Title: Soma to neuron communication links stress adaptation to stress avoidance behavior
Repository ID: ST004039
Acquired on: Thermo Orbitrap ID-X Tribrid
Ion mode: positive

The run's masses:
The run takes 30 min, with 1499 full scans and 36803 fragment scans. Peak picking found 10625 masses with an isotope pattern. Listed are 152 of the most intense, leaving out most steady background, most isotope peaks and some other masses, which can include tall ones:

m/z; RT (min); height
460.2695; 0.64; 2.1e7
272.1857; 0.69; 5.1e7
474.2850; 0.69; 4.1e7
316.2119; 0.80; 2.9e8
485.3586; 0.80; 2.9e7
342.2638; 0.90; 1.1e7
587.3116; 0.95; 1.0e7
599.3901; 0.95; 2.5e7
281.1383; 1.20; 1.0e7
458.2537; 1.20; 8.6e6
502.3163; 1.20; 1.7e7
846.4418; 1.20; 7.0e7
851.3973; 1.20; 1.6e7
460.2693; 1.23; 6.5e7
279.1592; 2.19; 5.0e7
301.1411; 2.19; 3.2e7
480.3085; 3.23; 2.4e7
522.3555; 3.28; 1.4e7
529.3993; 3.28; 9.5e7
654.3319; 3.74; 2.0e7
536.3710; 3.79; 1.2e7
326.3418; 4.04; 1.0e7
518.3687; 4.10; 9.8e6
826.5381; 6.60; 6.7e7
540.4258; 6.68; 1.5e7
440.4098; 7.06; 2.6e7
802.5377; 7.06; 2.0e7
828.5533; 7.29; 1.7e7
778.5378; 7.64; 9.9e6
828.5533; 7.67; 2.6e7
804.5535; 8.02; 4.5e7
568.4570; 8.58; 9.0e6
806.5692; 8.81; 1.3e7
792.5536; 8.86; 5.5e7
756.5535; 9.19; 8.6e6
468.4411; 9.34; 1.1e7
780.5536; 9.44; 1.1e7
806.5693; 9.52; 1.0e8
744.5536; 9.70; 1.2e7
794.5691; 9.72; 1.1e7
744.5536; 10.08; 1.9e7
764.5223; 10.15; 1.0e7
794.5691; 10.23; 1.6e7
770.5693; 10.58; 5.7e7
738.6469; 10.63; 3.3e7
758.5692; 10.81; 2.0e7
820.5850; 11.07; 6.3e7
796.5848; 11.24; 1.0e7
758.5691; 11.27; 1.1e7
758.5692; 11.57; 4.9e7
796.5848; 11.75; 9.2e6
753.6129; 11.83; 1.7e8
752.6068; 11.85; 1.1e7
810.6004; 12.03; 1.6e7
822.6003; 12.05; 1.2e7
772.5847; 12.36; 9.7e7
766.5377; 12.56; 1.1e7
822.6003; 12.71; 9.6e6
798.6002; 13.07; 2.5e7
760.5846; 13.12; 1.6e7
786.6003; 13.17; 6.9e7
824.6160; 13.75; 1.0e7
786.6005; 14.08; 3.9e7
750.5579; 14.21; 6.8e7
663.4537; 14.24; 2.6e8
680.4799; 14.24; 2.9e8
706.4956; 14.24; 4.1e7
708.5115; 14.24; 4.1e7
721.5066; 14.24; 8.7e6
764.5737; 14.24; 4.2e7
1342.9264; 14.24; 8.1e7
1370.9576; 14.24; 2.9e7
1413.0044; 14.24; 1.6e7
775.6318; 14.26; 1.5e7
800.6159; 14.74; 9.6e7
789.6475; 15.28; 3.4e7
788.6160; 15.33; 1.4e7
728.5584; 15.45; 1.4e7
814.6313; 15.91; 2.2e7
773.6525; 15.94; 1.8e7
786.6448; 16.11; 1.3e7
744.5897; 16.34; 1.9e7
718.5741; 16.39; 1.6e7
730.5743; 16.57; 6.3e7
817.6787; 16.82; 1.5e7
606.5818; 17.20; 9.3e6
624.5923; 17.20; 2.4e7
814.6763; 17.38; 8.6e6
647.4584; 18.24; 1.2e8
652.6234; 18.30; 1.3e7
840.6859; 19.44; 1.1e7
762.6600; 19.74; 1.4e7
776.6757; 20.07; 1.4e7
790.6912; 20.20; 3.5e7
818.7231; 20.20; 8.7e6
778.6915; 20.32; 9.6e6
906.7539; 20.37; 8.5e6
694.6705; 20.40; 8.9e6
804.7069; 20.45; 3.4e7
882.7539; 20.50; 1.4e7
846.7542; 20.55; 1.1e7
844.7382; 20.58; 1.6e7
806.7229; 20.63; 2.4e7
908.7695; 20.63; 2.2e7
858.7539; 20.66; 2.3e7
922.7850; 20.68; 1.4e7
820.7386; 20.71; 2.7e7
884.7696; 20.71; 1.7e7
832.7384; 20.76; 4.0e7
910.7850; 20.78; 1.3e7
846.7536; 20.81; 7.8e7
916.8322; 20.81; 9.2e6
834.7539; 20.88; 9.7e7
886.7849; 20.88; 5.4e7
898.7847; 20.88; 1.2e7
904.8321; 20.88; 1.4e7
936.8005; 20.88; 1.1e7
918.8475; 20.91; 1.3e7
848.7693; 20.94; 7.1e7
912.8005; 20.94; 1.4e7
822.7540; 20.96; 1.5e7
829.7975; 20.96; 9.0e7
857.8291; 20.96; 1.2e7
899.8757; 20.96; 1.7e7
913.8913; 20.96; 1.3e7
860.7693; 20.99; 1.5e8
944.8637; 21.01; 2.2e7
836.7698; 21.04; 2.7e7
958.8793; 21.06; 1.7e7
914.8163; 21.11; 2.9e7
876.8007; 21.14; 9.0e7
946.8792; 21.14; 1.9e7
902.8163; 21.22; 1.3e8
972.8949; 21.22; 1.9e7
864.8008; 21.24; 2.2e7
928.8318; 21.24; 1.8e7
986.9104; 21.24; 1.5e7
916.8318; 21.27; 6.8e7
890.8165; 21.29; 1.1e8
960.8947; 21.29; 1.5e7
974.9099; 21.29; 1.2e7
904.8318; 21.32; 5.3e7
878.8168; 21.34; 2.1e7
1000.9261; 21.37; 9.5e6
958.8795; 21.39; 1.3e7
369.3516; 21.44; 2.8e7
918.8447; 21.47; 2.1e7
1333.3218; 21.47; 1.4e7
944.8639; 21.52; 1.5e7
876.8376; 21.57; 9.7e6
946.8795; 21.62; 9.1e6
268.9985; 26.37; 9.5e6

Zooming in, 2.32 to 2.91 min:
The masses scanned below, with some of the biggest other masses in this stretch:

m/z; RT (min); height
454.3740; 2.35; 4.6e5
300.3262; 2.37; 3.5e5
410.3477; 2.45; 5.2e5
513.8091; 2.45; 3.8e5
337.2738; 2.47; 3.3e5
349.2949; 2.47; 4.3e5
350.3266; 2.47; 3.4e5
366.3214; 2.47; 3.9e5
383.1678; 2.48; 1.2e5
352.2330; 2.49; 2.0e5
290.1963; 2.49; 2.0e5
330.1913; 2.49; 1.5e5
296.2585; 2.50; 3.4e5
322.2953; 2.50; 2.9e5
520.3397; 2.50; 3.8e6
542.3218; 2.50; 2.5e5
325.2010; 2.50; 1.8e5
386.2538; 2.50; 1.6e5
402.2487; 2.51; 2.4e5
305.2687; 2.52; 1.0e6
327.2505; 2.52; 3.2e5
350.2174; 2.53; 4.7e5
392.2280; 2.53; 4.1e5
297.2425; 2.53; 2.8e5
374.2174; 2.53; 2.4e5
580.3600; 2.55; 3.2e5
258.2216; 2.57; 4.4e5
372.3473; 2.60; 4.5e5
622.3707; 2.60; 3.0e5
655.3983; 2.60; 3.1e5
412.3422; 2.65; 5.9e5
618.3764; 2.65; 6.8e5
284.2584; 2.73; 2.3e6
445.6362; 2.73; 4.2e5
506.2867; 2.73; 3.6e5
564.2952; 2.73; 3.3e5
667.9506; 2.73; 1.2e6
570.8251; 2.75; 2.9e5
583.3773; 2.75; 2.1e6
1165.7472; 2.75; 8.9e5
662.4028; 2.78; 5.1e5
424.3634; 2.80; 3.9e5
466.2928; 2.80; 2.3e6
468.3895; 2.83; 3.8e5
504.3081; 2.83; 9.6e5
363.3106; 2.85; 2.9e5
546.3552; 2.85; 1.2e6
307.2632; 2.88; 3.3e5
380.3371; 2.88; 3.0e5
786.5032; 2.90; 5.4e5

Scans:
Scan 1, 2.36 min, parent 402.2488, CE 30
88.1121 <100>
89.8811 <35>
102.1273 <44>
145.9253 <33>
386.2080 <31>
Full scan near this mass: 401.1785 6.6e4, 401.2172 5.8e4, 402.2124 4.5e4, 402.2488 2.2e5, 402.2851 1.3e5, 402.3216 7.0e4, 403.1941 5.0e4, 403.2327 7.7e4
Ion formula probably C20H36NO7+. A better scan would help confirm this. (p = 0.80) The spectrum may be mixed.
Peaks: 88.1121 C5H14N+; 102.1273 C6H16N+

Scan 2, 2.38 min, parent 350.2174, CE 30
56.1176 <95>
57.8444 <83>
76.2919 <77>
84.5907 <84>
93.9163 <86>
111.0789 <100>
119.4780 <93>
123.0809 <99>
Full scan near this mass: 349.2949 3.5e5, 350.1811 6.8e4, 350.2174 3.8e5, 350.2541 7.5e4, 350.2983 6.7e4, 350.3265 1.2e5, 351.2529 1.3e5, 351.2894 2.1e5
Composition C16H32NO7+; not identified further. A better scan would help confirm this. Some main peaks are unassigned, so the spectrum may be mixed.

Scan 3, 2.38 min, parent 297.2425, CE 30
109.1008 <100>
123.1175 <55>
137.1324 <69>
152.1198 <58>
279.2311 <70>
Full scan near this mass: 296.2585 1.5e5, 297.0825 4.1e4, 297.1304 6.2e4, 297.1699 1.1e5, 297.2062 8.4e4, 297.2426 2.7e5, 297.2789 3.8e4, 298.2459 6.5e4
Ion C18H33O3+, likely [M+H]+ of C18H32O3; structure open. (p = 0.73) The spectrum may be mixed.
Peaks: 109.1008 C8H13+ (loss of C10H20O3); 123.1175 C9H15+ (loss of C9H18O3); 137.1324 C10H17+ (loss of C8H16O3); 279.2311 C18H31O2+ (loss of H2O)

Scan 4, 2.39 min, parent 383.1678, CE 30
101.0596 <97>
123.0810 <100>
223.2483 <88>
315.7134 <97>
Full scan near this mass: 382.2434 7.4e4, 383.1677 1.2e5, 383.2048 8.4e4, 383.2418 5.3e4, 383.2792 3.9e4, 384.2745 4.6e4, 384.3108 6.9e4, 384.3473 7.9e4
Ion C17H28NaO8+, likely [M+Na]+ of C17H28O8; structure open. This ion alone may not settle the call. (p = 0.72) The spectrum may be mixed.
Peaks: 101.0596 C5H9O2+; 123.0810 C8H11O+

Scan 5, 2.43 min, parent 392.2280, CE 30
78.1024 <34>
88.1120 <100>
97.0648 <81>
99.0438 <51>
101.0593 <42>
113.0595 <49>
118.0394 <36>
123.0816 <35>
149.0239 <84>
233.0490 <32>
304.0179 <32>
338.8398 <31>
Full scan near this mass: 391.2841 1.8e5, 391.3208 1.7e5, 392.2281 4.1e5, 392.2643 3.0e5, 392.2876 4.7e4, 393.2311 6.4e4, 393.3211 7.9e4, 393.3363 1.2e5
Ion formula probably C18H34NO8+. (p = 0.69) The spectrum may be mixed.
Peaks: 88.1120 C5H14N+; 97.0648 C6H9O+; 99.0438 C5H7O2+; 101.0593 C5H9O2+; 113.0595 C6H9O2+; 149.0239 C8H5O3+

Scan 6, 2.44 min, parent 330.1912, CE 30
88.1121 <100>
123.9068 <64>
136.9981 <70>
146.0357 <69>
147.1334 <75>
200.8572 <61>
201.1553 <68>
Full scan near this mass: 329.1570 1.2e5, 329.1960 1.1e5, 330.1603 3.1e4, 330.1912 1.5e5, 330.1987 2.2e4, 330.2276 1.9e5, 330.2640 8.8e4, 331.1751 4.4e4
Ion formula probably C16H28NO6+. A better scan would help confirm this. Some main peaks are unassigned, so the spectrum may be mixed. The spectrum may be mixed.

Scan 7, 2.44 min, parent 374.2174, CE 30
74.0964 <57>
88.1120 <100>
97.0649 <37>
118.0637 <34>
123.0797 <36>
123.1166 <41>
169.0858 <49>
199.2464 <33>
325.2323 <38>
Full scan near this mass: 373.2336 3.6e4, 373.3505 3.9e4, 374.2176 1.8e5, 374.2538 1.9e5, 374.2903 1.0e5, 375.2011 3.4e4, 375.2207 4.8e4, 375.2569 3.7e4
Ion formula probably C18H32NO7+. A better scan would help confirm this. (p = 0.74) The spectrum may be mixed.
Peaks: 74.0964 C4H12N+; 88.1120 C5H14N+; 97.0649 C6H9O+; 123.0797 C8H11O+; 123.1166 C9H15+; 169.0858 C9H13O3+

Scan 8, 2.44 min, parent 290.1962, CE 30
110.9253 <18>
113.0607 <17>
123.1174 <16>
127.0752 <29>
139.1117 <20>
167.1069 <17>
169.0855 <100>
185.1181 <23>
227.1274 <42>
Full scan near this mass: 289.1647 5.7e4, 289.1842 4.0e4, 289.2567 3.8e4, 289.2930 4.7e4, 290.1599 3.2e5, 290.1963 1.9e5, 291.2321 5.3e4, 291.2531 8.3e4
Ion C14H28NO5+, likely [M+NH4]+ of C14H24O5; structure open. The spectrum may be mixed.

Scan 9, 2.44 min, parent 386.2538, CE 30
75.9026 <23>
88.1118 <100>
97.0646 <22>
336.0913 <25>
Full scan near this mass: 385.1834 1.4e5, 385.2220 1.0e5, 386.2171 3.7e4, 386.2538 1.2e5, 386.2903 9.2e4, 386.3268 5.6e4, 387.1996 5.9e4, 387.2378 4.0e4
Ion formula probably C20H36NO6+. A better scan would help confirm this. (p = 0.69) The spectrum may be mixed.
Peaks: 88.1118 C5H14N+; 97.0646 C6H9O+

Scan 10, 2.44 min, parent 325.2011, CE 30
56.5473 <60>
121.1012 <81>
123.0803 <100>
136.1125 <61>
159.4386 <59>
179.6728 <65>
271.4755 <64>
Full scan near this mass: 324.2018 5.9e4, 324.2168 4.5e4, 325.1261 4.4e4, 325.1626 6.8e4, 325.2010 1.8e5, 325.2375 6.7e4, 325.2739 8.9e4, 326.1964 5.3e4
Ion formula probably C18H29O5+. A better scan would help confirm this. Some main peaks are unassigned, so the spectrum may be mixed. The spectrum may be mixed.

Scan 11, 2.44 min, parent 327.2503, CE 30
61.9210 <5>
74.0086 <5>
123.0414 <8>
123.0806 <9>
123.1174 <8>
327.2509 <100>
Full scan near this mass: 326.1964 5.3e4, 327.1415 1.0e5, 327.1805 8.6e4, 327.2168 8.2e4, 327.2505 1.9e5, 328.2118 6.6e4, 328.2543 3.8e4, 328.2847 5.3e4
Ion C17H36NaO4+, likely [M+Na]+ of C17H36O4; structure open. (p = 0.92). Class: Organooxygen compounds. This ion alone may not settle the call.
Peaks: 123.0806 C8H11O+; 123.1174 C9H15+; 327.2509 C17H36NaO4+ (precursor)

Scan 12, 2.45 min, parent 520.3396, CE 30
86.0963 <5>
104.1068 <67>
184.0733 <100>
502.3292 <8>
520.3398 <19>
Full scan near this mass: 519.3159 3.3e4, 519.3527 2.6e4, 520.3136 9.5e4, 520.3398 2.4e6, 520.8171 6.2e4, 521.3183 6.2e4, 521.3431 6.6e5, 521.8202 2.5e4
[M+H]+ of LPC 18:2, C26H50NO7P (rule-based lipid annotation).
Peaks: 86.0963 C5H12N+; 104.1068 C5H14NO+; 184.0733 C5H15NO4P+; 502.3292 C26H49NO6P+ (loss of H2O); 520.3398 C26H51NO7P+ (precursor)

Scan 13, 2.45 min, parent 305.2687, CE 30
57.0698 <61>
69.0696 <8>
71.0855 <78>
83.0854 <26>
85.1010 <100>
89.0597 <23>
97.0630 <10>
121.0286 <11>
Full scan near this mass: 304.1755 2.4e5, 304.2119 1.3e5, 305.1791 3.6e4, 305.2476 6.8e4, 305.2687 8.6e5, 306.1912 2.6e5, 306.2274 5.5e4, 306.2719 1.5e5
Comes out with scan 11, and together they fit one molecule, C17H36O4, as [M+Na]+ there and [M+H]+ here. The ion is then C17H37O4+.
Structure candidates for C17H36O4 [M+H]+, most likely first: 0.17 2-[2-(2-undecoxyethoxy)ethoxy]ethanol, CCCCCCCCCCCOCCOCCOCCO; 0.13 2-[2-[2-(8-methyldecoxy)ethoxy]ethoxy]ethanol, CCC(C)CCCCCCCOCCOCCOCCO; 0.70 something else
Peaks: 57.0698 C4H9+; 69.0696 C5H9+; 71.0855 C5H11+; 83.0854 C6H11+; 85.1010 C6H13+

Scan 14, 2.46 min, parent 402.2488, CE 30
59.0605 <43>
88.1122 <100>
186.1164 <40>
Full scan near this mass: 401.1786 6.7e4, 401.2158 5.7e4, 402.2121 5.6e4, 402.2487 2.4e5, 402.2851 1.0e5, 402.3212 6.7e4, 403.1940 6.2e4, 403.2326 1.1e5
Ion formula probably C20H36NO7+. A better scan would help confirm this. (p = 0.80) The spectrum may be mixed.
Peaks: 88.1122 C5H14N+

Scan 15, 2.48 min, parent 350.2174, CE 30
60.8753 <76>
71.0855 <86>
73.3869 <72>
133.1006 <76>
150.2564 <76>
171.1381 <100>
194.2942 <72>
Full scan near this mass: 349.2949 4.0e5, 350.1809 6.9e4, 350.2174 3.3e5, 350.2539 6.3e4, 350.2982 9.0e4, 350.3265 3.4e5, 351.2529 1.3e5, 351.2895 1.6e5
Ion formula probably C16H32NO7+. A better scan would help confirm this. Some main peaks are unassigned, so the spectrum may be mixed. The spectrum may be mixed.

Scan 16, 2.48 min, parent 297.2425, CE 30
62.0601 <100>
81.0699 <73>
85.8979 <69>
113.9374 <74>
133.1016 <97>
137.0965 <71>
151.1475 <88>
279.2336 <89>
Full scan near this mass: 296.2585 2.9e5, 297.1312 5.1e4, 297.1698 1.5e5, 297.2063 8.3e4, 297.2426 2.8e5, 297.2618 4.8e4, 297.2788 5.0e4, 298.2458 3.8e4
Ion formula probably C18H33O3+. The spectrum may be mixed.

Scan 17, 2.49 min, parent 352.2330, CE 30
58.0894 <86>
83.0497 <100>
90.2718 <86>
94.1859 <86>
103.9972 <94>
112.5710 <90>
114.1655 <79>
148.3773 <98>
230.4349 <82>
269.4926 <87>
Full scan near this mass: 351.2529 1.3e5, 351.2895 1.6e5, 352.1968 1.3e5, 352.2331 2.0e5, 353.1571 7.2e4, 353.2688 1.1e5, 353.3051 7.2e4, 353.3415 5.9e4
Composition C16H34NO7+; not identified further. This ion alone may not settle the call. Some main peaks are unassigned, so the spectrum may be mixed. The spectrum may be mixed.

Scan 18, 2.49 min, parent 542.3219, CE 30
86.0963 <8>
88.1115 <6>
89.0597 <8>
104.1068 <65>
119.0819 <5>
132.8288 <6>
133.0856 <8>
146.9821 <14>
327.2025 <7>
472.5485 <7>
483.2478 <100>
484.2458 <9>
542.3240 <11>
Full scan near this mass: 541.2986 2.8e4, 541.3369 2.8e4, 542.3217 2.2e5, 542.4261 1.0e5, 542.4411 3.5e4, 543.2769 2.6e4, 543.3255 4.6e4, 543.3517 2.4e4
Comes out with scan 12, and together they fit one molecule, C26H50NO7P, as [M+H]+ there and [M+Na]+ here. So this ion is probably C26H50NNaO7P+.
Peaks: 86.0963 C5H12N+; 88.1115 C5H14N+; 104.1068 C5H14NO+; 146.9821 C2H5NaO4P+; 483.2478 C23H41NaO7P+ (loss of C3H9N); 542.3240 C26H50NNaO7P+ (precursor)

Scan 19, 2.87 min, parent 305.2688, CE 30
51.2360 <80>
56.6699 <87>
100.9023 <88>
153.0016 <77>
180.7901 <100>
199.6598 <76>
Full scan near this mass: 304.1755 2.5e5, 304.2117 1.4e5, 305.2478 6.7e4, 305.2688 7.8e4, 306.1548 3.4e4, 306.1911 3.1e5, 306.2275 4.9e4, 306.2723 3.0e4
This mass peaks at the same time as that of scan 11, and together they fit one molecule, C17H36O4, as [M+Na]+ there and [M+H]+ here. So this ion is probably C17H37O4+.

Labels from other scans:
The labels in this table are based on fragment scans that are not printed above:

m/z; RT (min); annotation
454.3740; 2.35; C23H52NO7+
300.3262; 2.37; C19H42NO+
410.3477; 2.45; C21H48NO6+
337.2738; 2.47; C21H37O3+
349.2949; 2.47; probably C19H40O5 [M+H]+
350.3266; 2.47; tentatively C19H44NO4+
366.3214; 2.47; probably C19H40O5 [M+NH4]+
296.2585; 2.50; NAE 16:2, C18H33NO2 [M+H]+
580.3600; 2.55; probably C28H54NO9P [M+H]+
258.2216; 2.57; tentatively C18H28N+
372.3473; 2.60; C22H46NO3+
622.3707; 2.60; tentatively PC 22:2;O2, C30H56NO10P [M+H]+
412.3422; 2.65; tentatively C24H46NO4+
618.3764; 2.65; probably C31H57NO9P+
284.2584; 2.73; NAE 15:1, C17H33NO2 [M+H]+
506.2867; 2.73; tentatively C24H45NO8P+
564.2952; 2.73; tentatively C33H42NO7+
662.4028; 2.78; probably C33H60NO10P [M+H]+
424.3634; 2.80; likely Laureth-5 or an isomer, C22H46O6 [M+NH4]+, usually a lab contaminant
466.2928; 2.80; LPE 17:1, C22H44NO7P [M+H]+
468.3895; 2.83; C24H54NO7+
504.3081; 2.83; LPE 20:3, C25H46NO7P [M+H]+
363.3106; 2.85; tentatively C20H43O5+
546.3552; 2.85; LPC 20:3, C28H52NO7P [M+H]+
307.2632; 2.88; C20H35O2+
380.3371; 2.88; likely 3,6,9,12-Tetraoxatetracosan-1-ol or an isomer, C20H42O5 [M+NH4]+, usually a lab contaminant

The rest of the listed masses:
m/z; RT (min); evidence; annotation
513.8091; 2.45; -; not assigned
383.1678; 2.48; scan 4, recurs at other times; probably C17H28O8 [M+Na]+ (the spectrum may be mixed) (perhaps background, or a peak's tail)
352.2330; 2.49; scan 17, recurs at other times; probably C16H34NO7+ (the spectrum may be mixed) (perhaps background, or a peak's tail)
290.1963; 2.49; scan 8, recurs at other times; probably C14H24O5 [M+NH4]+ (the spectrum may be mixed) (perhaps background, or a peak's tail)
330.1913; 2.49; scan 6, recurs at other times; tentatively C16H28NO6+ (the spectrum may be mixed) (perhaps background, or a peak's tail)
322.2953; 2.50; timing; probably [M+NH4]+ of the molecule that gives 305.2687 (C17H36O4)
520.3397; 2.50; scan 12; LPC 18:2, C26H50NO7P [M+H]+
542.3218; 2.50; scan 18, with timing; probably [M+Na]+ of the molecule that gives 520.3397 (LPC 18:2)
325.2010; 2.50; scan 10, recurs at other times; tentatively C18H29O5+ (the spectrum may be mixed) (perhaps background, or a peak's tail)
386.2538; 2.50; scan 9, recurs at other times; tentatively C20H36NO6+ (the spectrum may be mixed) (perhaps background, or a peak's tail)
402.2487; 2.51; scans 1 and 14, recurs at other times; tentatively C20H36NO7+ (the spectrum may be mixed) (perhaps background, or a peak's tail)
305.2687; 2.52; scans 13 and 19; probably C17H36O4 [M+H]+
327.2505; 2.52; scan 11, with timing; probably [M+Na]+ of the molecule that gives 305.2687 (C17H36O4)
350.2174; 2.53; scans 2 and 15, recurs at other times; probably C16H32NO7+ (the spectrum may be mixed) (perhaps background, or a peak's tail)
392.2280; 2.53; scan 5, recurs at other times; tentatively C18H34NO8+ (the spectrum may be mixed) (perhaps background, or a peak's tail)
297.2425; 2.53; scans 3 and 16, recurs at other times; probably C18H32O3 [M+H]+ (the spectrum may be mixed) (perhaps background, or a peak's tail)
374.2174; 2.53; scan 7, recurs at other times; tentatively C18H32NO7+ (the spectrum may be mixed) (perhaps background, or a peak's tail)
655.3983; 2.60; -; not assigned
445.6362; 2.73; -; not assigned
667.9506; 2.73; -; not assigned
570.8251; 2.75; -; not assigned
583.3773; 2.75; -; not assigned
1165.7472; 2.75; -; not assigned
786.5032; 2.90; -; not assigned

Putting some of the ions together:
- At 2.50 min, 2 masses probably come from one molecule, LPC 18:2 (C26H50NO7P): 520.3397 [M+H]+ and 542.3218 [M+Na]+.
- At 2.52 min, 3 masses probably come from one molecule, C17H36O4: 305.2687 [M+H]+, 327.2505 [M+Na]+ and 322.2953 [M+NH4]+.